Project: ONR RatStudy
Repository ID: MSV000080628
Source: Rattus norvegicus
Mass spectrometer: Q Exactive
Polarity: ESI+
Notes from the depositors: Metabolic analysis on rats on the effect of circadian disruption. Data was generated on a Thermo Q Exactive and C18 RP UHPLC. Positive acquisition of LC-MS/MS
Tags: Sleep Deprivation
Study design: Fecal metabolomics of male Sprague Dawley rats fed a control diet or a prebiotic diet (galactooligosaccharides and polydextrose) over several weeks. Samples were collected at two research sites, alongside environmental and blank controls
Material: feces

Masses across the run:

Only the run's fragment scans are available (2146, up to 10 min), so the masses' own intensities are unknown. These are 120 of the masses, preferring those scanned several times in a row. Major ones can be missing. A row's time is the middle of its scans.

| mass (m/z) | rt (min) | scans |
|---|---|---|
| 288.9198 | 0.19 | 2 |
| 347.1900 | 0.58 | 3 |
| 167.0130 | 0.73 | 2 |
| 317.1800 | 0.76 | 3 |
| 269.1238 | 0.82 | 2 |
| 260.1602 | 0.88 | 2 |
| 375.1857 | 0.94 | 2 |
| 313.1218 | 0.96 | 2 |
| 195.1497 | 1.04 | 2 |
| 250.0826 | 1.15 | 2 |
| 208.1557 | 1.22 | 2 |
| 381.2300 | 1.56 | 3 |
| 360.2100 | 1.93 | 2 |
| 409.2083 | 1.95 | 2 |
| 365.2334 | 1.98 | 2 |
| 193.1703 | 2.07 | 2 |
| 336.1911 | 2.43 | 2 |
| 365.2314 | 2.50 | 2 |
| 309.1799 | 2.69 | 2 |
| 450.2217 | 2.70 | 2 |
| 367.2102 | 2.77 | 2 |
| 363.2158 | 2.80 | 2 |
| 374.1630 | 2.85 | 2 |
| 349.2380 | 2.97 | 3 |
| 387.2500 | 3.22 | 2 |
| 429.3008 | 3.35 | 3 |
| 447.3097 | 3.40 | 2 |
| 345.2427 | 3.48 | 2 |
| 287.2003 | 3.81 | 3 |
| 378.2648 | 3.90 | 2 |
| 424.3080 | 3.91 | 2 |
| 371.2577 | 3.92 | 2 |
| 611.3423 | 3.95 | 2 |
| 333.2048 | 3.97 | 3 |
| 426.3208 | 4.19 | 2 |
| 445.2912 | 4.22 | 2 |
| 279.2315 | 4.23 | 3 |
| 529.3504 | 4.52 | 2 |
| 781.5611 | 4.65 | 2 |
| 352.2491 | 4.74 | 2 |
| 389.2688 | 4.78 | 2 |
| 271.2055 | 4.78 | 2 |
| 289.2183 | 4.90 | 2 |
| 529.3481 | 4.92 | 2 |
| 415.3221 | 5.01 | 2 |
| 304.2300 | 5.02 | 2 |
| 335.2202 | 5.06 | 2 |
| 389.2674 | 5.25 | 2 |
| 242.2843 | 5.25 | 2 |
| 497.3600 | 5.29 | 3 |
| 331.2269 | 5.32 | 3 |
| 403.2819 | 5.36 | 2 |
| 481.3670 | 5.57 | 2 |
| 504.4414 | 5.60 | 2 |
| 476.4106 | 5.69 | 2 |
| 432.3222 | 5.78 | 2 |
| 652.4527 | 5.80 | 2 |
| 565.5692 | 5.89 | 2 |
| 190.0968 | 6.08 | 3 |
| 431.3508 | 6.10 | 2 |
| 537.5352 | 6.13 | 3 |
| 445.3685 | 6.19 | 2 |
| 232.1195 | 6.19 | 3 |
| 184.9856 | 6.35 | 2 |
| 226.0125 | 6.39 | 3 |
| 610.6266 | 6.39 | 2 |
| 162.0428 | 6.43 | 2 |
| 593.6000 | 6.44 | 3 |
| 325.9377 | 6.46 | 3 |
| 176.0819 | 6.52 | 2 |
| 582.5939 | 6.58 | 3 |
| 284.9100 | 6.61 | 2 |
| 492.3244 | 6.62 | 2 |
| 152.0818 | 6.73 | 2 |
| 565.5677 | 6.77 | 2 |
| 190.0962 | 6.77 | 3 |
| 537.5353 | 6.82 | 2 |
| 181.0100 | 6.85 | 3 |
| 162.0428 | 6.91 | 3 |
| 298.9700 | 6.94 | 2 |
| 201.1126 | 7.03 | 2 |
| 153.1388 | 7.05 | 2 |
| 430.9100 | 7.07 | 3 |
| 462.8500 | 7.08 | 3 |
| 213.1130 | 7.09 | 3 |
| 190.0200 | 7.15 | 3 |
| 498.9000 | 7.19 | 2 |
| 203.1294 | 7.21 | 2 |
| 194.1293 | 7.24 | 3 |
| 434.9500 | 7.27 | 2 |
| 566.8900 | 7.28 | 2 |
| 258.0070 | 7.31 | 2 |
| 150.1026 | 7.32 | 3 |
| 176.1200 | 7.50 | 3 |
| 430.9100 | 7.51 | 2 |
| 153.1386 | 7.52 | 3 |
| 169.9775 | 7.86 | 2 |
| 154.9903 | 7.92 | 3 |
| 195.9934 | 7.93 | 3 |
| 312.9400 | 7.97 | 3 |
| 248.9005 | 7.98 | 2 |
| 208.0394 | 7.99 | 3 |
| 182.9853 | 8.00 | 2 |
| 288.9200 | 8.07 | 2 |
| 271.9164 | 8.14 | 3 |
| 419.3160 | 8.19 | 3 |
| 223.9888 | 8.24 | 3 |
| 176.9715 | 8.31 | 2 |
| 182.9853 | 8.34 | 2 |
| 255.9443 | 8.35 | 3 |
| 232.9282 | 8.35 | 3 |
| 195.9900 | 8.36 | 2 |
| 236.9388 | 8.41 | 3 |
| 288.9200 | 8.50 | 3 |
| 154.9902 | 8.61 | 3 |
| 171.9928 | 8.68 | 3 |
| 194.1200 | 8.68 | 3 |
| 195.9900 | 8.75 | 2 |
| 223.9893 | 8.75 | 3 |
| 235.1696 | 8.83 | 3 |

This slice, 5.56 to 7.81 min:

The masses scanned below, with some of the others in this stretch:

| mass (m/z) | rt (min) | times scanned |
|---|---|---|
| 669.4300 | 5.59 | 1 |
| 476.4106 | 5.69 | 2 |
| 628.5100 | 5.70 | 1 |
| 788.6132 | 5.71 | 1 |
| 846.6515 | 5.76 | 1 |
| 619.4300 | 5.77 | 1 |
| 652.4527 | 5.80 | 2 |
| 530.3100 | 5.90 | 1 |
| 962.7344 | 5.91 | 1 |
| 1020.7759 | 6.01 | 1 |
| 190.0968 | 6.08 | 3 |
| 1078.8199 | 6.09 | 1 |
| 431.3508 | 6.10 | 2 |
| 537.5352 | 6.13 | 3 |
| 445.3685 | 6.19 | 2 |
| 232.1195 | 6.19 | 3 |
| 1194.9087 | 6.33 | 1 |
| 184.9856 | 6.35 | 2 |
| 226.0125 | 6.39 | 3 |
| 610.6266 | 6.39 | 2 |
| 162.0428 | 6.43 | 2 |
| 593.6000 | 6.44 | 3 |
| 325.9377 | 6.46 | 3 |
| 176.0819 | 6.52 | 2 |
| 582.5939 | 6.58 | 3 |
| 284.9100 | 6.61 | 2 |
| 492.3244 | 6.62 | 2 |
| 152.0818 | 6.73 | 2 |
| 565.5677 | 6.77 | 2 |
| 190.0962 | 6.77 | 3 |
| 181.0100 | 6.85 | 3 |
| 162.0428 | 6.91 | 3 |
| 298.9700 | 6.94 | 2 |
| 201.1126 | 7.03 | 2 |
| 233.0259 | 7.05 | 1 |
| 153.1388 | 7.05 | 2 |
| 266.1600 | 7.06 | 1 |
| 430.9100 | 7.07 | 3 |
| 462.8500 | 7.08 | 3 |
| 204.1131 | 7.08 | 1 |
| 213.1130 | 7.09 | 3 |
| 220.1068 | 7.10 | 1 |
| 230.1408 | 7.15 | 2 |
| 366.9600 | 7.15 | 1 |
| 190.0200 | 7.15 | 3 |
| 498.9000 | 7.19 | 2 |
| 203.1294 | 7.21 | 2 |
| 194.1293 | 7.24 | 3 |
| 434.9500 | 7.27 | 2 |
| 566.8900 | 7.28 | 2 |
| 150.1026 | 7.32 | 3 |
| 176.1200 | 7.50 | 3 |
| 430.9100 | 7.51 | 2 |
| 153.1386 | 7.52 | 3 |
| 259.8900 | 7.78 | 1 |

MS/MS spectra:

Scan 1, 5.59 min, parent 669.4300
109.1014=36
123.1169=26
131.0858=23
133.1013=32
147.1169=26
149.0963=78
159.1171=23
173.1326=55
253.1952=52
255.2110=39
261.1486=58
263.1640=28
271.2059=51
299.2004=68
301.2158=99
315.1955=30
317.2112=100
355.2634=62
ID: By mass alone: 173.1326 C13H17+, 159.1171 C12H15+, 147.1169 C11H15+, 133.1013 C10H13+, 131.0858 C10H11+, 123.1169 C9H15+, 109.1014 C8H13+.

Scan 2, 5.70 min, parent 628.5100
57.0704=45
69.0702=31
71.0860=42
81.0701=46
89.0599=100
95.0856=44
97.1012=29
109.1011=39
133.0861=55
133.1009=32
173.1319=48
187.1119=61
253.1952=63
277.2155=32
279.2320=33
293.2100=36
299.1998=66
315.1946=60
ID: By mass alone: 133.1009 C10H13+, 109.1011 C8H13+, 97.1012 C7H13+, 95.0856 C7H11+, 89.0599 C4H9O2+, 81.0701 C6H9+, 71.0860 C5H11+, 69.0702 C5H9+, 57.0704 C4H9+. Possible markers: 89.0599 (polyethylene glycol unit).

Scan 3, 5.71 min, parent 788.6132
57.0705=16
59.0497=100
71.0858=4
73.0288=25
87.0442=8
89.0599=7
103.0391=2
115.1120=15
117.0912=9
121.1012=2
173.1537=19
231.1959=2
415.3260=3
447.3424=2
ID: Likely formula C40H82O13 ([M+NH4]+, ion C40H86NO13+). Estimated probability 0.86.
Candidates for C40H82O13 [M+NH4]+, with the chance of each:
CCCCOCC(C)OCC(C)OCC(C)OCC(C)OCC(C)OCC(C)OCC(C)OCC(C)OCC(C)OCC(C)OCC(C)OCC(C)O 0.40
CCCCOC(C)COC(C)COC(C)COC(C)COC(C)COC(C)COC(C)COC(C)COC(C)COC(C)COC(C)COC(C)CO 0.26
other 0.34
Fragment ions:
57.0705 C4H9+
59.0497 C3H7O+
73.0288 C3H5O2+
87.0442 C4H7O2+
89.0599 C4H9O2+
115.1120 C7H15O+
117.0912 C6H13O2+
173.1537 C10H21O2+

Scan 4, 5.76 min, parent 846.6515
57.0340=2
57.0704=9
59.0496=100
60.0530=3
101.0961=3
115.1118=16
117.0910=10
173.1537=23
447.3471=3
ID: By mass alone: 59.0496 C3H7O+, 57.0704 C4H9+.

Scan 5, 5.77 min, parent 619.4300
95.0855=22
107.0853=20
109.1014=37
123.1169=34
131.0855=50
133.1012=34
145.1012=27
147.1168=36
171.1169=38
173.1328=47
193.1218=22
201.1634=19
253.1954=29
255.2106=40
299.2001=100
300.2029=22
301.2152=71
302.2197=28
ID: Tentative composition C40H59O5+. Estimated probability 0.74.
Fragment ions:
95.0855 C7H11+
107.0853 C8H11+
109.1014 C8H13+
123.1169 C9H15+
131.0855 C10H11+
133.1012 C10H13+
145.1012 C11H13+
147.1168 C11H15+
171.1169 C13H15+
173.1328 C13H17+
193.1218 C12H17O2+
201.1634 C15H21+
253.1954 C19H25+
255.2106 C19H27+
299.2001 C20H27O2+
301.2152 C20H29O2+

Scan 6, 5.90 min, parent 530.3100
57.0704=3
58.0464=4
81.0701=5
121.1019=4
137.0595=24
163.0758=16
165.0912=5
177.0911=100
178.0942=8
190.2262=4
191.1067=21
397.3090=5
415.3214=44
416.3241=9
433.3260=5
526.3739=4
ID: Tentative composition C27H48NO7S+. Estimated probability 0.51.
Fragment ions:
81.0701 C6H9+
121.1019 C9H13+
137.0595 C8H9O2+
163.0758 C10H11O2+
165.0912 C10H13O2+
177.0911 C11H13O2+
191.1067 C12H15O2+

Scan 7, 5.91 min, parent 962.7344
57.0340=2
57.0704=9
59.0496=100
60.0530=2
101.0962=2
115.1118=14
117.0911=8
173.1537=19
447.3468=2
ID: By mass alone: 59.0496 C3H7O+, 57.0704 C4H9+.

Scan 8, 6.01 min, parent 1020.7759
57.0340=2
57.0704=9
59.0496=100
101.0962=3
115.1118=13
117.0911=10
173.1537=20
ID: By mass alone: 59.0496 C3H7O+, 57.0704 C4H9+.

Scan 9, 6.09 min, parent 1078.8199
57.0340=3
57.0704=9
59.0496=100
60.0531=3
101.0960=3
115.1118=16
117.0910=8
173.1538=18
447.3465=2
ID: By mass alone: 59.0496 C3H7O+, 57.0704 C4H9+.

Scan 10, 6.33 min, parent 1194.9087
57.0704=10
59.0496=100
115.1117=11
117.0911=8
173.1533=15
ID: By mass alone: 59.0496 C3H7O+, 57.0704 C4H9+.

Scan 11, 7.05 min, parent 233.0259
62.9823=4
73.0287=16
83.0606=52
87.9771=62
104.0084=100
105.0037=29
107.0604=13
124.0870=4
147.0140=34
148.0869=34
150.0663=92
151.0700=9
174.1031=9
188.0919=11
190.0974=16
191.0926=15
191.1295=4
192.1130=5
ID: By mass alone: 73.0287 C3H5O2+.

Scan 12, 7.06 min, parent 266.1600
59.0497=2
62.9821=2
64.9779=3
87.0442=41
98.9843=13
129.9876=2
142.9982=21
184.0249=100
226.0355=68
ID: Tentative composition C11H24NO6+. This scan alone may not settle the call. Some main peaks are unassigned, so the spectrum may be mixed.

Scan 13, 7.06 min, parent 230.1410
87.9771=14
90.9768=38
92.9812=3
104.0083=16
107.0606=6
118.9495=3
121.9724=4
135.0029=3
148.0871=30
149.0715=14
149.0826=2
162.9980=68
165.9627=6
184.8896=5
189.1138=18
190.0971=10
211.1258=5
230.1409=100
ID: Tentative composition C12H16N5+. The call may need more than this one scan.

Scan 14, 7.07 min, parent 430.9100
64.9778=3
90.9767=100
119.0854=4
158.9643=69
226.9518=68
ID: Likely salt cluster ion. Estimated probability 0.80.

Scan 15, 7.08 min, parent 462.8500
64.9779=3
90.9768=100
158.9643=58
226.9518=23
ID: Probably not a sample metabolite as such: salt cluster ion, C4H8O10Cl2Na6K+. Estimated probability 0.87.

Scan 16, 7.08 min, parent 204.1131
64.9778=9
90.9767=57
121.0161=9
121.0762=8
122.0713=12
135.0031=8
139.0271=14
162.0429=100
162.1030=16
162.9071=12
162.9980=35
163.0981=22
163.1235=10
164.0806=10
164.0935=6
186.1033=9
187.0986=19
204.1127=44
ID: Tentative composition C11H14N3O+. The call may need more than this one scan. Some main peaks are unassigned, so the spectrum may be mixed.

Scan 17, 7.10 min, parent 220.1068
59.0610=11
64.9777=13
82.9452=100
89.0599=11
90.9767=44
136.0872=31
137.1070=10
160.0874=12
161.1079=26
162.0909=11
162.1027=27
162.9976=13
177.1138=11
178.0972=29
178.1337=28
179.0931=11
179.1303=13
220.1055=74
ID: Precursor loses C2H2O to 178.0972. By mass alone: 137.1070 C8H13N2+, 89.0599 C4H9O2+, 59.0610 C2H7N2+.

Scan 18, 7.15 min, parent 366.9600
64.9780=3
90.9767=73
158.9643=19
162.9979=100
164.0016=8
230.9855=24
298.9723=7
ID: Likely inorganic or metal-containing ion. Estimated probability 0.80.

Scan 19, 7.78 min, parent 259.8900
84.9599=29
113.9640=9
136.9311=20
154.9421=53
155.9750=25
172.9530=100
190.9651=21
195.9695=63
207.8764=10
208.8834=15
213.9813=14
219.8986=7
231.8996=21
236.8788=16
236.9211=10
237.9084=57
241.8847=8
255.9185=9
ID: Likely inorganic or metal-containing ion. Estimated probability 0.80.

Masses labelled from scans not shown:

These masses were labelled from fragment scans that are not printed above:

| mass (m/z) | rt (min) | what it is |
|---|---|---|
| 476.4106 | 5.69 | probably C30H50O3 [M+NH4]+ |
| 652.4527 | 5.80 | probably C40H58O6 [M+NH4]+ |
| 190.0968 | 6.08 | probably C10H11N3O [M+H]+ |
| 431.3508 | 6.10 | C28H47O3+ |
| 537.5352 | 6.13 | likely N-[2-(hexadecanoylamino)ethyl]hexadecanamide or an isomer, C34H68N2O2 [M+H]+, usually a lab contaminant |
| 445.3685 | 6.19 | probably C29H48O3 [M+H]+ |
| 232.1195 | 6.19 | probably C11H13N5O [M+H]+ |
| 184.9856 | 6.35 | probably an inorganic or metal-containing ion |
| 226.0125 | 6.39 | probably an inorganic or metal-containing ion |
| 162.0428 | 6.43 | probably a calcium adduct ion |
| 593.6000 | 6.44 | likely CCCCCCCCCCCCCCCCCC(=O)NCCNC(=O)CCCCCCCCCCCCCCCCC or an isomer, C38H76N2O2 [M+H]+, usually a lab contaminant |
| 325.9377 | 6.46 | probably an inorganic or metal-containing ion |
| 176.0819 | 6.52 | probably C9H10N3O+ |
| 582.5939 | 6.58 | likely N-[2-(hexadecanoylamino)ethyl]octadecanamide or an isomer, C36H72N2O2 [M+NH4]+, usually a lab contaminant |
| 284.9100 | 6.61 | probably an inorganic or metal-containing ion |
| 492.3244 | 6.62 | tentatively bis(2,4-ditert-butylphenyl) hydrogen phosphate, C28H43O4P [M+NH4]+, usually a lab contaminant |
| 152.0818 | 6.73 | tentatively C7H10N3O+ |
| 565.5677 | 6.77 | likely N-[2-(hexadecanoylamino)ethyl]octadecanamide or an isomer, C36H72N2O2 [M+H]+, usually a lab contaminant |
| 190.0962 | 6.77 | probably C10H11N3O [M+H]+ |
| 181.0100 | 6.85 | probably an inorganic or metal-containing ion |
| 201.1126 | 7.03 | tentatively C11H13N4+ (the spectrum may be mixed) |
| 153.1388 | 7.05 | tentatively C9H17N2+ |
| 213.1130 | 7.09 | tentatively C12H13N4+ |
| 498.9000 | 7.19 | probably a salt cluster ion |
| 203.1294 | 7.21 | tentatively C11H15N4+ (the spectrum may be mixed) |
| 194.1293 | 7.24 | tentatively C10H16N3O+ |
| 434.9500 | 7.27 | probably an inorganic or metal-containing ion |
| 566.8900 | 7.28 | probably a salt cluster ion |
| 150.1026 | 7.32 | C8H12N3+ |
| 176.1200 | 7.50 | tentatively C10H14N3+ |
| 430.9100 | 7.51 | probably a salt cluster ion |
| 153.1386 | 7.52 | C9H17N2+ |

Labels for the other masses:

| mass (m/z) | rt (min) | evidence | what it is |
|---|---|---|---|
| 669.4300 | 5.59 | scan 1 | unknown |
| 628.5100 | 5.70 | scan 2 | unknown |
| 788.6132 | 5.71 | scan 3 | probably C40H82O13 [M+NH4]+ |
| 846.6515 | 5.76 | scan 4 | unknown |
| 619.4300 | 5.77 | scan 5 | tentatively C40H59O5+ |
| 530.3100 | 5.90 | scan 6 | tentatively C27H48NO7S+ |
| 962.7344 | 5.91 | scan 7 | unknown |
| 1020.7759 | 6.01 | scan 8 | unknown |
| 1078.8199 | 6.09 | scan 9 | unknown |
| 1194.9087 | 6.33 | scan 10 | unknown |
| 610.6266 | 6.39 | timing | probably [M+NH4]+ of the molecule that gives 593.6000 (C38H76N2O2), usually a lab contaminant |
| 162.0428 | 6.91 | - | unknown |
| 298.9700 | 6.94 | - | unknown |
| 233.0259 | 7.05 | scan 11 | unknown |
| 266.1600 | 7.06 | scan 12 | tentatively C11H24NO6+ (the spectrum may be mixed) |
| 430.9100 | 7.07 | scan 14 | probably a salt cluster ion |
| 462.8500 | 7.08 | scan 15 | probably a salt cluster ion |
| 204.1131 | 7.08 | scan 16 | tentatively C11H14N3O+ (the spectrum may be mixed) |
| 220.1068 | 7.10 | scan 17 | unknown |
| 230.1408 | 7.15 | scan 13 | tentatively C12H16N5+ |
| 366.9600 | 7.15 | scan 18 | probably an inorganic or metal-containing ion |
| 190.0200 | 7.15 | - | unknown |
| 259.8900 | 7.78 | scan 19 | probably an inorganic or metal-containing ion |

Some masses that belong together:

- At 6.44 min, 2 masses probably come from one molecule, likely CCCCCCCCCCCCCCCCCC(=O)NCCNC(=O)CCCCCCCCCCCCCCCCC or an isomer (C38H76N2O2), usually a lab contaminant: 593.6000 [M+H]+ and 610.6266 [M+NH4]+.